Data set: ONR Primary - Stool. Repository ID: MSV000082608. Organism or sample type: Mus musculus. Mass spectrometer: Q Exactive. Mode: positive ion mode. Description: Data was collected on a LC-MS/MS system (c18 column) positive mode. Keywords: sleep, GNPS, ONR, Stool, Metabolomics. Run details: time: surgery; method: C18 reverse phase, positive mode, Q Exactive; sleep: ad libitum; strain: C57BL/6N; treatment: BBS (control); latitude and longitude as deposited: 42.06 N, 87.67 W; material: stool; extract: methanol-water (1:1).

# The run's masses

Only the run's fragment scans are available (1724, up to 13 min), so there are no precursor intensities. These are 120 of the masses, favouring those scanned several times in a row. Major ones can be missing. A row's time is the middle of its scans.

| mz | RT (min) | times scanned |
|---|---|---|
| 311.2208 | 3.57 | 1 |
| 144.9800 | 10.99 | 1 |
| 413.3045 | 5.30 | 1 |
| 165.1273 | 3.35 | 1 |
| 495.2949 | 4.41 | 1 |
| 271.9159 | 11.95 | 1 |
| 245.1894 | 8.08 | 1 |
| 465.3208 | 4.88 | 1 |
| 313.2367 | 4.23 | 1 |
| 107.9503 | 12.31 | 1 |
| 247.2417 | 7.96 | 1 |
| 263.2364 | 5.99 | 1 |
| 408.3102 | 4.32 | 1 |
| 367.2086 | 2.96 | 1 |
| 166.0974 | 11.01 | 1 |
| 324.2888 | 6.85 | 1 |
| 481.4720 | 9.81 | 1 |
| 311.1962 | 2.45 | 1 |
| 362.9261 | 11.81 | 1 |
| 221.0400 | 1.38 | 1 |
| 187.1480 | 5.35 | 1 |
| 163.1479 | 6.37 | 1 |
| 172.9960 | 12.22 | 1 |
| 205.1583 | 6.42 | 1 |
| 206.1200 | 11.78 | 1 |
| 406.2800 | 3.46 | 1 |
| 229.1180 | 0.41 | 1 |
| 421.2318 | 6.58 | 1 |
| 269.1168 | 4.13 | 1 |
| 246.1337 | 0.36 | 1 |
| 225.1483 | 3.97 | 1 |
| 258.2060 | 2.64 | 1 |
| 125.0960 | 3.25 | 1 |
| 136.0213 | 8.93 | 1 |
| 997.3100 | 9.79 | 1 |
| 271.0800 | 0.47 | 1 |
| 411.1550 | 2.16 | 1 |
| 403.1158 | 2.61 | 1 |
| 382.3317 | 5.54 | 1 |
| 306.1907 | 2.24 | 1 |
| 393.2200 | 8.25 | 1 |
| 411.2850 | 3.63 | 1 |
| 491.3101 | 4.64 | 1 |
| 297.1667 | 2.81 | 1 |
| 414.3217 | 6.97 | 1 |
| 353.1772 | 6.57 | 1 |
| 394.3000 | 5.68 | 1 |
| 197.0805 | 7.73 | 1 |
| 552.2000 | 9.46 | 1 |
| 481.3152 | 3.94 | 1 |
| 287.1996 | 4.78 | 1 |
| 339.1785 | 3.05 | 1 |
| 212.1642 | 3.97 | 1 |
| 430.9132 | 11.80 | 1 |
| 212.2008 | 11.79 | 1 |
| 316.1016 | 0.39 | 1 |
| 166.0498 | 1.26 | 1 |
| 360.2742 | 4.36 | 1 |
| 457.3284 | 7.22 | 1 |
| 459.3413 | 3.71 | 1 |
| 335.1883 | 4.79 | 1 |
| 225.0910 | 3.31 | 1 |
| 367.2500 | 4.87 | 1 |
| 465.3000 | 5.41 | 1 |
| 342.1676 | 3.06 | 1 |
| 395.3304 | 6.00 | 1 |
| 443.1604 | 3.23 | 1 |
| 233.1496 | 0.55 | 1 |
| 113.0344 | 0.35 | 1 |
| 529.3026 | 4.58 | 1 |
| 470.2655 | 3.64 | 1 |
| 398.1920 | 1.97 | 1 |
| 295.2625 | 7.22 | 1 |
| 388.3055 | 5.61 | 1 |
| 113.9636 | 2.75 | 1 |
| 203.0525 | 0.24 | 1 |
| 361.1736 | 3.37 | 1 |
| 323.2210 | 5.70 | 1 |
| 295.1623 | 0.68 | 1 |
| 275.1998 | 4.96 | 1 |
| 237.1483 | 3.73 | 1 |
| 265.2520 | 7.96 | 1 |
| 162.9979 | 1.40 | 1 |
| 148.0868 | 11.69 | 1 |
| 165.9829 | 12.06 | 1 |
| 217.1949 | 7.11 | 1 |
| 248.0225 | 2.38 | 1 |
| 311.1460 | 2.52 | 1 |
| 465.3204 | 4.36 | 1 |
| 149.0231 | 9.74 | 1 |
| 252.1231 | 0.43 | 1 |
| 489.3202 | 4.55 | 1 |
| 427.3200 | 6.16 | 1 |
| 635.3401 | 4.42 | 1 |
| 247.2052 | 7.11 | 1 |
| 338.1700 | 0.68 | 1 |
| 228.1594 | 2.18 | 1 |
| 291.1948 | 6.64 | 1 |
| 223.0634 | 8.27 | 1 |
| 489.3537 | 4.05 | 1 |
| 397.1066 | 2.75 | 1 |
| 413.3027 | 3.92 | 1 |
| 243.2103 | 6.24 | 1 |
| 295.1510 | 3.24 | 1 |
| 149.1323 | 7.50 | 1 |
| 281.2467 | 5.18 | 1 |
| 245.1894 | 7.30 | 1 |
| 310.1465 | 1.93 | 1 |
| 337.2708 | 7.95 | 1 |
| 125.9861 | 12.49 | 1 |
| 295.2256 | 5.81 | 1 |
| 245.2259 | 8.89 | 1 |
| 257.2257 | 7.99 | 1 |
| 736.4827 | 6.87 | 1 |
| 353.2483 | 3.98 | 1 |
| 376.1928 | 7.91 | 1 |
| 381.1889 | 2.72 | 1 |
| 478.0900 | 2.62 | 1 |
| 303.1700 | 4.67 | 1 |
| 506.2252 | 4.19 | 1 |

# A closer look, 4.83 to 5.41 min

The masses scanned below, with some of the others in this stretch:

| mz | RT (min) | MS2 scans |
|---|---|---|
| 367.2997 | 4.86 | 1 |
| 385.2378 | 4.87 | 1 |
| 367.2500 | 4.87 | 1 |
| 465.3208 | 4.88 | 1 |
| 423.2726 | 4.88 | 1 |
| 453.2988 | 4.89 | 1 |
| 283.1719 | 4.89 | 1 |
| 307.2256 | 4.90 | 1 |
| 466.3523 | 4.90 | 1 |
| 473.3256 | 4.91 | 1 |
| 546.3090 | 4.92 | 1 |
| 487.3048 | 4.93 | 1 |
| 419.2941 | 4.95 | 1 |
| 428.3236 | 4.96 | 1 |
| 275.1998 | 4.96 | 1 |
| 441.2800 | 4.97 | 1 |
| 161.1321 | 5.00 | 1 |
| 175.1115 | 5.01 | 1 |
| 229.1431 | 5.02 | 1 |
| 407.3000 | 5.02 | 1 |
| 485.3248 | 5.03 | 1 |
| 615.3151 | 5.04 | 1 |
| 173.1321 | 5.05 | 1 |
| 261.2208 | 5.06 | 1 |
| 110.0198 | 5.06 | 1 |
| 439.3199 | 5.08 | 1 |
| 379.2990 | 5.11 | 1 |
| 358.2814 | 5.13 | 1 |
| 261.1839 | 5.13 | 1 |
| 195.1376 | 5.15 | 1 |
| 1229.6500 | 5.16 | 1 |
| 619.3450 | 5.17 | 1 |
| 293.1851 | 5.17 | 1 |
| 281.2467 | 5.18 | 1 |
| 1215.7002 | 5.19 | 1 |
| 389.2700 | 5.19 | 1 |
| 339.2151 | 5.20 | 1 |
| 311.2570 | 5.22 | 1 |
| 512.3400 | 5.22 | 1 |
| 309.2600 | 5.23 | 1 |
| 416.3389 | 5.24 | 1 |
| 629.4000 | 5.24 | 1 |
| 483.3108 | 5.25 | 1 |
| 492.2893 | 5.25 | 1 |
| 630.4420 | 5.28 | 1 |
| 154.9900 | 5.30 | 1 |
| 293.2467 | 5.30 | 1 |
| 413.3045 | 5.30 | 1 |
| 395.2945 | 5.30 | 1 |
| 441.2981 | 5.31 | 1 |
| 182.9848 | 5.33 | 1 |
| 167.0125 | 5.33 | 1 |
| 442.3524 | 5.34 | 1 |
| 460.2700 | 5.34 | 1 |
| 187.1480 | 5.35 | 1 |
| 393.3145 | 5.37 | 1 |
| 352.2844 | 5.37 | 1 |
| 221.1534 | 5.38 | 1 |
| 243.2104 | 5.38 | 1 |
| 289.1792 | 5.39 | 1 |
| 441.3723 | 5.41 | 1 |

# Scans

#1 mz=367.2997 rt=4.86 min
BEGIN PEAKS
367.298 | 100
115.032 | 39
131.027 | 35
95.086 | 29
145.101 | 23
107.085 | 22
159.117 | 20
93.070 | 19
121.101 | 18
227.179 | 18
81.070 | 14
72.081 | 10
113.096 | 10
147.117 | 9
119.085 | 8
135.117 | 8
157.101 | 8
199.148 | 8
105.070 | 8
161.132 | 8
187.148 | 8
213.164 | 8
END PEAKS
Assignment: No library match. No confident formula. By mass alone: 161.132 C12H17+, 159.117 C12H15+, 157.101 C12H13+, 147.117 C11H15+, 145.101 C11H13+, 135.117 C10H15+, 121.101 C9H13+, 119.085 C9H11+, 113.096 C7H13O+, 107.085 C8H11+, 105.070 C8H9+, 95.086 C7H11+, 93.070 C7H9+, 81.070 C6H9+, 72.081 C4H10N+.

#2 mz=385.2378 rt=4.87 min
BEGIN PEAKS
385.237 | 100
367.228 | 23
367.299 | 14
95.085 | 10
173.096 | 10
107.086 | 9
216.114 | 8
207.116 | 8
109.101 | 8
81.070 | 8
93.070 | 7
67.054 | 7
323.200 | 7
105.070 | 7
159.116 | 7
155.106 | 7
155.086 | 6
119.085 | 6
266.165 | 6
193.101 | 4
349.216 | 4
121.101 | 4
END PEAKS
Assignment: Ion formula probably C24H33O4+. Estimated probability 0.87.
Fragment ions: 67.054 C5H7+ | 81.070 C6H9+ | 93.070 C7H9+ | 95.085 C7H11+ | 105.070 C8H9+ | 107.086 C8H11+ | 109.101 C8H13+ | 119.085 C9H11+ | 121.101 C9H13+ | 155.086 C12H11+ | 155.106 C9H15O2+ | 159.116 C12H15+ | 173.096 C12H13O+ | 193.101 C15H13+ (C9H20O4 lost) | 207.116 C16H15+ (C8H18O4 lost) | 216.114 C14H16O2+• | 266.165 C19H22O+• | 323.200 C22H27O2+ (C2H6O2 lost) | 349.216 C24H29O2+ (2 H2O lost) | 367.228 C24H31O3+ (H2O lost) | 385.237 C24H33O4+ precursor

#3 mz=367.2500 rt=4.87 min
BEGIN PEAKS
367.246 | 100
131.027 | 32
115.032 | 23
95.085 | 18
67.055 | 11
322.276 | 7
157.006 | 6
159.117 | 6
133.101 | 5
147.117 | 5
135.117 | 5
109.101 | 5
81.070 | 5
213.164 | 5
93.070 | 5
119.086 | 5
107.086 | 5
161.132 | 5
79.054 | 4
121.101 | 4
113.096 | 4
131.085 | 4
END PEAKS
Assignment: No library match. No confident formula. By mass alone: 161.132 C12H17+, 159.117 C12H15+, 147.117 C11H15+, 135.117 C10H15+, 133.101 C10H13+, 131.085 C10H11+, 121.101 C9H13+, 119.086 C9H11+, 113.096 C7H13O+, 109.101 C8H13+, 107.086 C8H11+, 95.085 C7H11+, 93.070 C7H9+, 81.070 C6H9+, 79.054 C6H7+, 67.055 C5H7+.

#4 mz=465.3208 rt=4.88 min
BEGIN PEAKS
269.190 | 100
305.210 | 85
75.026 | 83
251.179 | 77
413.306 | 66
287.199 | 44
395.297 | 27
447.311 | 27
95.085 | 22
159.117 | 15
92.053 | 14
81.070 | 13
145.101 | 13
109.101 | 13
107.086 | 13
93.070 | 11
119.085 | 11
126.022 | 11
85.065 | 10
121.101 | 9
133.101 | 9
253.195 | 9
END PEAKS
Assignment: C27H45O6+; most likely C27H44O6 as [M+H]+. No structure assigned. Estimated probability 0.92. Likely class: Steroids and steroid derivatives.
Fragment ions: 81.070 C6H9+ | 85.065 C5H9O+ | 93.070 C7H9+ | 95.085 C7H11+ | 107.086 C8H11+ | 109.101 C8H13+ | 119.085 C9H11+ | 121.101 C9H13+ | 133.101 C10H13+ | 145.101 C11H13+ | 159.117 C12H15+ | 251.179 C19H23+ | 253.195 C19H25+ | 287.199 C19H27O2+ (C8H18O4 lost) | 305.210 C19H29O3+ (C8H16O3 lost) | 447.311 C27H43O5+ (H2O lost)
Ranked candidates for C27H44O6 [M+H]+: 24% atroviolacegenin, CC1C2C(CC3C4CC(O)C5CC(O)C(O)CC5(C)C4CCC32C)OC12CCC(CO)CO2 | 76% other

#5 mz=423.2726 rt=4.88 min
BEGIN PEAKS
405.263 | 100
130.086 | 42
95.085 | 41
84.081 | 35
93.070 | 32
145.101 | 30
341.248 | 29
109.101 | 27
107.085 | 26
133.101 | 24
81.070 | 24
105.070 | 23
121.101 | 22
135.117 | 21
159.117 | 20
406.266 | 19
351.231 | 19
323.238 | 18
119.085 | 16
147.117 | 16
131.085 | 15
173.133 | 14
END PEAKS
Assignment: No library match. No confident formula. Losses from the precursor: H2O to 405.263. By mass alone: 173.133 C13H17+, 159.117 C12H15+, 147.117 C11H15+, 145.101 C11H13+, 135.117 C10H15+, 133.101 C10H13+, 131.085 C10H11+, 130.086 C6H12NO2+, 121.101 C9H13+, 119.085 C9H11+, 109.101 C8H13+, 107.085 C8H11+, 105.070 C8H9+, 95.085 C7H11+, 93.070 C7H9+, 84.081 C5H10N+, 81.070 C6H9+. Possible markers: 84.081 (lysine or pipecolate immonium).

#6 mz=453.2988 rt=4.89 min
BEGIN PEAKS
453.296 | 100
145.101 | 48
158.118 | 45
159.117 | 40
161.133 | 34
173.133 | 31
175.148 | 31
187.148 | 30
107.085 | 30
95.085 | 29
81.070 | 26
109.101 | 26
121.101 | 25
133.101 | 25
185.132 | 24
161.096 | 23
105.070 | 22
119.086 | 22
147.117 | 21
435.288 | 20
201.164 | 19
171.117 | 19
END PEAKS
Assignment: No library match. No confident formula. Losses from the precursor: H2O to 435.288. By mass alone: 173.133 C13H17+, 171.117 C13H15+, 161.133 C12H17+, 159.117 C12H15+, 158.118 C8H16NO2+, 147.117 C11H15+, 145.101 C11H13+, 133.101 C10H13+, 121.101 C9H13+, 119.086 C9H11+, 109.101 C8H13+, 107.085 C8H11+, 105.070 C8H9+, 95.085 C7H11+, 81.070 C6H9+.

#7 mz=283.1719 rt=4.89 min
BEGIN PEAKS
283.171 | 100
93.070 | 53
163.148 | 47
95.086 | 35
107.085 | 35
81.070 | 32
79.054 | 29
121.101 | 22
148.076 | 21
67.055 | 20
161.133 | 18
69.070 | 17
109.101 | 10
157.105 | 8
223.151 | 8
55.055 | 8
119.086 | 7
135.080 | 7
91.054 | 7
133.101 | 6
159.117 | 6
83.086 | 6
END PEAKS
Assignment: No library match. Candidate ion formulas, none certain: C16H27O2S+, score 0.80. Assuming C16H27O2S+: assigned product ions: 223.151 C14H23S+, 163.148 C12H19+, 161.133 C12H17+, 159.117 C12H15+, 157.105 C9H17S+, 135.080 C9H11O+, 133.101 C10H13+, 121.101 C9H13+, 119.086 C9H11+, 109.101 C8H13+, 107.085 C8H11+, 95.086 C7H11+, 93.070 C7H9+, 91.054 C7H7+, 83.086 C6H11+, 81.070 C6H9+, 79.054 C6H7+, 69.070 C5H9+, 67.055 C5H7+, 55.055 C4H7+. Losses from the precursor: C2H4O2 to 223.151.

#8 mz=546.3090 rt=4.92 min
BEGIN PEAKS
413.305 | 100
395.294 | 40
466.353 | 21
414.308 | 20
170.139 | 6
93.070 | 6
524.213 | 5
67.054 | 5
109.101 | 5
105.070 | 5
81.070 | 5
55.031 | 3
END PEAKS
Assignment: Ion formula C27H48NO8S+; adduct and structure open. A better scan would help confirm this.

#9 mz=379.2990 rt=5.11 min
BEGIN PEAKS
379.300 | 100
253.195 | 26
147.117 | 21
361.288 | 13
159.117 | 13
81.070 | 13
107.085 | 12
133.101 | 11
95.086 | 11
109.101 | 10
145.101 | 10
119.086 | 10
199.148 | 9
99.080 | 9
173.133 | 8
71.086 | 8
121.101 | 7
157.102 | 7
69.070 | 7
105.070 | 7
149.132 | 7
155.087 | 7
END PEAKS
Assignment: Ion formula probably C27H39O+. Estimated probability 0.90.
Fragment ions: 69.070 C5H9+ | 71.086 C5H11+ | 81.070 C6H9+ | 95.086 C7H11+ | 99.080 C6H11O+ | 105.070 C8H9+ | 107.085 C8H11+ | 109.101 C8H13+ | 119.086 C9H11+ | 121.101 C9H13+ | 133.101 C10H13+ | 145.101 C11H13+ | 147.117 C11H15+ | 149.132 C11H17+ | 159.117 C12H15+ | 173.133 C13H17+ | 199.148 C15H19+ (C12H20O lost) | 253.195 C19H25+ (C8H14O lost) | 361.288 C27H37+ (H2O lost) | 379.300 C27H39O+ precursor

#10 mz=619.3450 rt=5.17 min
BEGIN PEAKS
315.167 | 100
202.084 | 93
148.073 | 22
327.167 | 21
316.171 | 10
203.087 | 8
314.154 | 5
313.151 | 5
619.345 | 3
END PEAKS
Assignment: Likely Stercobilinogen, CCC1C(=O)NC(Cc2[nH]c(Cc3[nH]c(CC4NC(=O)C(C)C4CC)c(C)c3CCC(=O)O)c(CCC(=O)O)c2C)C1C (C33H48N4O6, [M+Na]+). Estimated probability 0.77.
Fragment ions: 148.073 C7H11NNaO+ | 202.084 C10H13NNaO2+ | 314.154 C22H20NO+ | 619.345 C33H48N4NaO6+ precursor
Ranked candidates for C33H48N4O6 [M+Na]+: 77% Stercobilinogen, CCC1C(=O)NC(Cc2[nH]c(Cc3[nH]c(CC4NC(=O)C(C)C4CC)c(C)c3CCC(=O)O)c(CCC(=O)O)c2C)C1C | 23% other

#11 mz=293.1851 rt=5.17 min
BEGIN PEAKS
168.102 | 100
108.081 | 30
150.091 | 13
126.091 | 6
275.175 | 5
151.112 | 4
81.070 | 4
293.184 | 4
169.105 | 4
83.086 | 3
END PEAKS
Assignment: Ion formula C16H25N2O3+; adduct and structure open. A better scan would help confirm this. Estimated probability 0.95.
Fragment ions: 81.070 C6H9+ | 108.081 C7H10N+ (C9H15NO3 lost) | 126.091 C7H12NO+ (C9H13NO2 lost) | 150.091 C9H12NO+ (C7H13NO2 lost) | 151.112 C10H15O+ (C6H10N2O2 lost) | 168.102 C9H14NO2+ (C7H11NO lost) | 275.175 C16H23N2O2+ (H2O lost) | 293.184 C16H25N2O3+ precursor

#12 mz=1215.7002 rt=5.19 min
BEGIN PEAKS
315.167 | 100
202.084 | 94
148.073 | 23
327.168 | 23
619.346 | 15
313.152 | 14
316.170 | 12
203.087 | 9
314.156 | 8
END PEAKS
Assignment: Comes out with scan 10, and together they fit one molecule, C33H48N4O6, as [M+Na]+ there and [2M+Na]+ here. So this ion is probably C66H96N8NaO12+.
Fragment ions: 148.073 C7H11NNaO+

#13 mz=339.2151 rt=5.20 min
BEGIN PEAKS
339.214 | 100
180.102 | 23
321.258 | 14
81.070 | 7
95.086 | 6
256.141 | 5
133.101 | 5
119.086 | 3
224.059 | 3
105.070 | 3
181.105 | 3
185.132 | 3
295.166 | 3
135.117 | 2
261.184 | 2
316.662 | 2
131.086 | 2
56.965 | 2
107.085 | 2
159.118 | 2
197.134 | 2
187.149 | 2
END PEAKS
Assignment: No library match. No confident formula. By mass alone: 135.117 C10H15+, 133.101 C10H13+, 131.086 C10H11+, 119.086 C9H11+, 107.085 C8H11+, 105.070 C8H9+, 95.086 C7H11+, 81.070 C6H9+.

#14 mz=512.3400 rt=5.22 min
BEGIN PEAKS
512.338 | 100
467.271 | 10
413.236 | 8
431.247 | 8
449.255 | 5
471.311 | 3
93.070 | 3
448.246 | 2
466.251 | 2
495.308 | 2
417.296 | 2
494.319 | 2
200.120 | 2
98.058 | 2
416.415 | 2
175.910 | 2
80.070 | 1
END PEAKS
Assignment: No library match. Candidate ion formulas, none certain: C28H50NO5S+, score 0.10. By mass alone: 93.070 C7H9+.

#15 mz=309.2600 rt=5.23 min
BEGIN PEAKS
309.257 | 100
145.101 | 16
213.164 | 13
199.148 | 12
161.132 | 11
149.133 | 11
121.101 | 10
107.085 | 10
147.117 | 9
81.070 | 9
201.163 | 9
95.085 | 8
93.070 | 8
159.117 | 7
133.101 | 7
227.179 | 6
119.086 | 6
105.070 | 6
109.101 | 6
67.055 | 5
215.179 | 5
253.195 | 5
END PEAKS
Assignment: Ion formula probably C23H33+. Estimated probability 0.71.
Fragment ions: 67.055 C5H7+ | 81.070 C6H9+ | 93.070 C7H9+ | 95.085 C7H11+ | 105.070 C8H9+ | 107.085 C8H11+ | 109.101 C8H13+ | 119.086 C9H11+ (C14H22 lost) | 121.101 C9H13+ (C14H20 lost) | 133.101 C10H13+ (C13H20 lost) | 145.101 C11H13+ (C12H20 lost) | 147.117 C11H15+ (C12H18 lost) | 149.133 C11H17+ (C12H16 lost) | 159.117 C12H15+ (C11H18 lost) | 161.132 C12H17+ (C11H16 lost) | 199.148 C15H19+ (C8H14 lost) | 201.163 C15H21+ (C8H12 lost) | 213.164 C16H21+ (C7H12 lost) | 215.179 C16H23+ (C7H10 lost) | 227.179 C17H23+ (C6H10 lost) | 253.195 C19H25+ (C4H8 lost) | 309.257 C23H33+ precursor

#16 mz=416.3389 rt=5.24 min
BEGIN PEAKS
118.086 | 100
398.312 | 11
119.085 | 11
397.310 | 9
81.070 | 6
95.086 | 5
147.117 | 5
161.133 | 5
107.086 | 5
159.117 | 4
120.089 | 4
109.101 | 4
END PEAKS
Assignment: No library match. No confident formula. By mass alone: 119.085 C9H11+, 118.086 C5H12NO2+, 95.086 C7H11+, 81.070 C6H9+.

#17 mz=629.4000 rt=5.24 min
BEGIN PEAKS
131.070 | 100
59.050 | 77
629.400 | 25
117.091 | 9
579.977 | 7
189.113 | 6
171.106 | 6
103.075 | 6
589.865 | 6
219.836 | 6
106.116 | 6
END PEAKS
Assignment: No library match. Candidate ion formulas, none certain: C32H57N2O10+, score 0.41; C35H58NaO8+, score 0.14. By mass alone: 131.070 C6H11O3+, 117.091 C6H13O2+, 103.075 C5H11O2+, 59.050 C3H7O+.

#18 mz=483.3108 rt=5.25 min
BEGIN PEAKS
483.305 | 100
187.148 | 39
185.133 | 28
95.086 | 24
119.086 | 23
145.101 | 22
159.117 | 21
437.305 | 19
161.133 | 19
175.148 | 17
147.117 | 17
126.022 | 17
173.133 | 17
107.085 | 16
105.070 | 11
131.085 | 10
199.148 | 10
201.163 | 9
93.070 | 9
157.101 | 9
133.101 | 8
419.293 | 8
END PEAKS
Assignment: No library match. Candidate ion formulas, none certain: C30H43O5+, score 0.82. Assuming C30H43O5+: peaks explained: 437.305 C29H41O3+, 419.293 C29H39O2+, 201.163 C15H21+, 199.148 C15H19+, 187.148 C14H19+, 185.133 C14H17+, 175.148 C13H19+, 173.133 C13H17+, 161.133 C12H17+, 159.117 C12H15+, 157.101 C12H13+, 147.117 C11H15+, 145.101 C11H13+, 133.101 C10H13+, 131.085 C10H11+, 119.086 C9H11+, 107.085 C8H11+, 105.070 C8H9+, 95.086 C7H11+, 93.070 C7H9+. Losses from the precursor: CH2O2 to 437.305.

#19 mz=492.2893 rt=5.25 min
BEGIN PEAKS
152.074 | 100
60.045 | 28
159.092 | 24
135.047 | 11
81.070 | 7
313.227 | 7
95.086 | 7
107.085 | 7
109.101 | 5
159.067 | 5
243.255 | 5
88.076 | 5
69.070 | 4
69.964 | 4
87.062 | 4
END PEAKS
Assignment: Ion formula probably C26H42N3O4S+. Estimated probability 0.57.
Fragment ions: 60.045 C2H6NO+ | 69.070 C5H9+ | 81.070 C6H9+ | 88.076 C4H10NO+ | 95.086 C7H11+ | 107.085 C8H11+ | 109.101 C8H13+ | 135.047 C5H11O2S+ | 152.074 C5H14NO2S+ | 159.092 C10H11N2+ | 313.227 C20H29N2O+ (C6H13NO3S lost)
Ranked candidates for C26H41N3O4S [M+H]+: 17% CCCCCCCCCC(=O)NC(Cc1c[nH]c2ccccc12)C(=O)NC(CO)CCS(C)=O (in silico) | 83% other

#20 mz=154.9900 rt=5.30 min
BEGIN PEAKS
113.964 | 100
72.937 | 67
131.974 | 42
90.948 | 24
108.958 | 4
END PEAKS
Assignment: Likely inorganic or metal-containing ion. Estimated probability 0.80.

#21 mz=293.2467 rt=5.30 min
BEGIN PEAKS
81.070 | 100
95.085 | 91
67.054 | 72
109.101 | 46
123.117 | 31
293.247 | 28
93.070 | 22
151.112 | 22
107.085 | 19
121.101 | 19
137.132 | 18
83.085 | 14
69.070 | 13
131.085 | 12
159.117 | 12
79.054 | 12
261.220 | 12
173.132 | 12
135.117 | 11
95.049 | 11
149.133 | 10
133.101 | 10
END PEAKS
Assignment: Tentatively the lipid FA 18:3 methyl ester (C19H32O2, [M+H]+). Estimated probability 0.84.
Fragment ions: 67.054 C5H7+ | 69.070 C5H9+ | 79.054 C6H7+ | 81.070 C6H9+ | 83.085 C6H11+ | 93.070 C7H9+ | 95.049 C6H7O+ (C13H26O lost) | 95.085 C7H11+ (C12H22O2 lost) | 107.085 C8H11+ (C11H22O2 lost) | 109.101 C8H13+ (C11H20O2 lost) | 121.101 C9H13+ (C10H20O2 lost) | 123.117 C9H15+ (C10H18O2 lost) | 131.085 C10H11+ | 133.101 C10H13+ (C9H20O2 lost) | 135.117 C10H15+ (C9H18O2 lost) | 137.132 C10H17+ (C9H16O2 lost) | 149.133 C11H17+ (C8H16O2 lost) | 151.112 C10H15O+ (C9H18O lost) | 159.117 C12H15+ | 261.220 C18H29O+ (CH4O lost) | 293.247 C19H33O2+ precursor

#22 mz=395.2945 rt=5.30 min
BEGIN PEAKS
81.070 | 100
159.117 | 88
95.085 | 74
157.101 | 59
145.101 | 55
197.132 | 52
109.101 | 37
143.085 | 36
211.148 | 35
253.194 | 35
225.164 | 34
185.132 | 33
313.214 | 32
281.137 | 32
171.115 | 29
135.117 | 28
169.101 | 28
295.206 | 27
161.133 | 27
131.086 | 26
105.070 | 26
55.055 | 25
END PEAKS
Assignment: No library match. Candidate ion formulas, none certain: C27H39O2+, score 0.77. Assuming C27H39O2+: peaks explained: 295.206 C21H27O+, 253.194 C19H25+, 225.164 C17H21+, 211.148 C16H19+, 197.132 C15H17+, 185.132 C14H17+, 169.101 C13H13+, 161.133 C12H17+, 159.117 C12H15+, 157.101 C12H13+, 145.101 C11H13+, 143.085 C11H11+, 135.117 C10H15+, 131.086 C10H11+, 109.101 C8H13+, 105.070 C8H9+, 95.085 C7H11+, 81.070 C6H9+, 55.055 C4H7+.

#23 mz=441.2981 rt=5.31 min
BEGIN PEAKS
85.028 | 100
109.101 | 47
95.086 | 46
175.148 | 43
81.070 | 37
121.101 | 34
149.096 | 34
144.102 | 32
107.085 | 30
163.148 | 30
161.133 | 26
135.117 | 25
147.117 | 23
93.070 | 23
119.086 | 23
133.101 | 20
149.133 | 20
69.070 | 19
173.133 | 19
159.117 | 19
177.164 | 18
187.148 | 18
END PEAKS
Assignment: C28H41O4+; most likely C28H40O4 as [M+H]+. No structure assigned. A better scan would help confirm this. Estimated probability 0.77.
Fragment ions: 69.070 C5H9+ | 81.070 C6H9+ | 85.028 C4H5O2+ | 93.070 C7H9+ | 95.086 C7H11+ | 107.085 C8H11+ | 109.101 C8H13+ | 119.086 C9H11+ | 121.101 C9H13+ | 133.101 C10H13+ | 135.117 C10H15+ | 147.117 C11H15+ | 149.096 C10H13O+ | 149.133 C11H17+ | 159.117 C12H15+ | 161.133 C12H17+ | 163.148 C12H19+ | 173.133 C13H17+ | 175.148 C13H19+ | 177.164 C13H21+ | 187.148 C14H19+

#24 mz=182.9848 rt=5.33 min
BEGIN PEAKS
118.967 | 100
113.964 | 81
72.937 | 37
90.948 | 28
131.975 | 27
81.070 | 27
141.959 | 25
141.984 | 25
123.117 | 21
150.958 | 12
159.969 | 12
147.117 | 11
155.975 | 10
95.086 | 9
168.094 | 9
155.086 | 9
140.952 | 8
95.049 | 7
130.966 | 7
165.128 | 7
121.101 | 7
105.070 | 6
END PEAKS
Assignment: Likely inorganic or metal-containing ion. Estimated probability 0.80.

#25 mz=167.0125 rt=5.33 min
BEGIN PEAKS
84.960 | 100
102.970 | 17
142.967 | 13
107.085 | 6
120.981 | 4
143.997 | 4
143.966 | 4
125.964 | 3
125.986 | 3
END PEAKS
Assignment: Likely inorganic or metal-containing ion. Estimated probability 0.80.

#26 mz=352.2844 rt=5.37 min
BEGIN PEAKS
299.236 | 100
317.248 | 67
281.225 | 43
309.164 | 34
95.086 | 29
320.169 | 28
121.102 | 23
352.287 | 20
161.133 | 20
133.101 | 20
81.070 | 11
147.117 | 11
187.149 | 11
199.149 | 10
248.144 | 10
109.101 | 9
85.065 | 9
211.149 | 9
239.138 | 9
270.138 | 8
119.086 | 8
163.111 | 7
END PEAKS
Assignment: C21H38NO3+; most likely C21H34O3 as [M+NH4]+. No structure assigned. Estimated probability 0.92. Likely class: Steroids and steroid derivatives.
Fragment ions: 81.070 C6H9+ | 85.065 C5H9O+ | 95.086 C7H11+ | 109.101 C8H13+ | 119.086 C9H11+ | 121.102 C9H13+ | 133.101 C10H13+ | 147.117 C11H15+ | 161.133 C12H17+ (C9H21NO3 lost) | 163.111 C11H15O+ (C10H23NO2 lost) | 187.149 C14H19+ | 281.225 C21H29+ | 299.236 C21H31O+ (2 H2O + NH3 lost) | 317.248 C21H33O2+ (H2O + NH3 lost) | 352.287 C21H38NO3+ precursor
Ranked candidates for C21H34O3 [M+NH4]+: 27% CC(=O)C1CCC2C3CC(O)C4CC(O)CCC4(C)C3CCC12C | 20% 5alpha-pregnan-3alpha,11beta-diol-20-one, CC(=O)C1CCC2C3CCC4CC(O)CCC4(C)C3C(O)CC12C | 10% 3alpha,12alpha-Dihydroxy-5beta-pregnan-20-one, CC(=O)C1CCC2C3CCC4CC(O)CCC4(C)C3CC(O)C12C | 9% CC(=O)C1CCC2C3CCC4CC(O)(O)CCC4(C)C3CCC12C | 7% CC(=O)C1(O)CCC2C3CCC4CC(O)CCC4(C)C3CCC21C | 27% other

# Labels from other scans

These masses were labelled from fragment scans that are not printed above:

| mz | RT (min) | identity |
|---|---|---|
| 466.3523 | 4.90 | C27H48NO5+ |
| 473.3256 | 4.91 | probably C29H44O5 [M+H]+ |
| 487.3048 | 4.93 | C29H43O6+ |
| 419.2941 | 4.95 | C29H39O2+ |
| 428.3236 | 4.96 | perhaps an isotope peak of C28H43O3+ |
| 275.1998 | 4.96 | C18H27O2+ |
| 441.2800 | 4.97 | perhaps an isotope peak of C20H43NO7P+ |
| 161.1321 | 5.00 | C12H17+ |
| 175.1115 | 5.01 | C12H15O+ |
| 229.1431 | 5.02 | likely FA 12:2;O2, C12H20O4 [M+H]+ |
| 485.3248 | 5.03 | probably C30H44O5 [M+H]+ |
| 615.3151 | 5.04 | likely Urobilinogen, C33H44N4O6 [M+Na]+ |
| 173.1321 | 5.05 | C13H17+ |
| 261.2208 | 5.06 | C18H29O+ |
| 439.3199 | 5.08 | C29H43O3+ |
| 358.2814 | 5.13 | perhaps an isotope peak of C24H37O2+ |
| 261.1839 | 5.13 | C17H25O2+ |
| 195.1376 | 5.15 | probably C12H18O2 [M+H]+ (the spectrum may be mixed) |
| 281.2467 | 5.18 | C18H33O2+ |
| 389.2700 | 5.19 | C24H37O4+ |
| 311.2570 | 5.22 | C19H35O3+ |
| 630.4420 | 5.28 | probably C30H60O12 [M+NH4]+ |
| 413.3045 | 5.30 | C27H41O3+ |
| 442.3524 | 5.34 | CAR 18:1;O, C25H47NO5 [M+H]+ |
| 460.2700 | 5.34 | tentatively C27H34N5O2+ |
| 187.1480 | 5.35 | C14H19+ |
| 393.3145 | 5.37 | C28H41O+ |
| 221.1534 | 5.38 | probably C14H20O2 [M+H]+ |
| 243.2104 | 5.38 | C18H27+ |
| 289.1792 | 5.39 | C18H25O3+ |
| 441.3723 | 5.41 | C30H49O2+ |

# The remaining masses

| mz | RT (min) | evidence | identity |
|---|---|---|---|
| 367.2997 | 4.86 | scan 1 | not assigned |
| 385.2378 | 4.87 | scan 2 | tentatively C24H33O4+ |
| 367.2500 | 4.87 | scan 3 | not assigned |
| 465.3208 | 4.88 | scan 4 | probably C27H44O6 [M+H]+ |
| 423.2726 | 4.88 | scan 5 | not assigned |
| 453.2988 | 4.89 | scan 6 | not assigned |
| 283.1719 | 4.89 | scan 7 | not assigned |
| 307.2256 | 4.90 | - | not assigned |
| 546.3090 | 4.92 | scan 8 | probably C27H48NO8S+ |
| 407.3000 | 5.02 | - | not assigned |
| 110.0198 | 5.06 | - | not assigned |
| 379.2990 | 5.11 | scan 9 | tentatively C27H39O+ |
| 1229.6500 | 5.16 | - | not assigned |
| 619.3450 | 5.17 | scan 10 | likely Stercobilinogen, C33H48N4O6 [M+Na]+ |
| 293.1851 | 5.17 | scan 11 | probably C16H25N2O3+ |
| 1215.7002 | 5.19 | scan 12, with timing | probably [2M+Na]+ of the molecule that gives 619.3450 (likely Stercobilinogen) |
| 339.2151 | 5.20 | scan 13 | not assigned |
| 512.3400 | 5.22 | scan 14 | not assigned |
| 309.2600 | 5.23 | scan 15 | tentatively C23H33+ |
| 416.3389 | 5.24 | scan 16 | not assigned |
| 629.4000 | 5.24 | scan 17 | not assigned |
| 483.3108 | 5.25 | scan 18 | not assigned |
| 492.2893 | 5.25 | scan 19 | tentatively C26H42N3O4S+ |
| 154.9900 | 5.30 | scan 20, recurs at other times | probably an inorganic or metal-containing ion (perhaps background, or a peak's tail) |
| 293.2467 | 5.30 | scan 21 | tentatively FA 18:3 methyl ester, C19H32O2 [M+H]+ |
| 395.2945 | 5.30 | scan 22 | not assigned |
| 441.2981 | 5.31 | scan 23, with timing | probably [2M+H]+ of the molecule that gives 221.1534 (C14H20O2) |
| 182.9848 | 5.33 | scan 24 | probably an inorganic or metal-containing ion |
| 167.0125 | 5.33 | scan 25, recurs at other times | probably an inorganic or metal-containing ion (perhaps background, or a peak's tail) |
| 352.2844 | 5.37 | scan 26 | probably C21H34O3 [M+NH4]+ |

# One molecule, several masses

- At 5.17 min, 2 masses probably come from one molecule, likely Stercobilinogen (C33H48N4O6): 619.3450 [M+Na]+ and 1215.7002 [2M+Na]+.
- At 5.38 min, 2 masses probably come from one molecule, C14H20O2: 221.1534 [M+H]+ and 441.2981 [2M+H]+.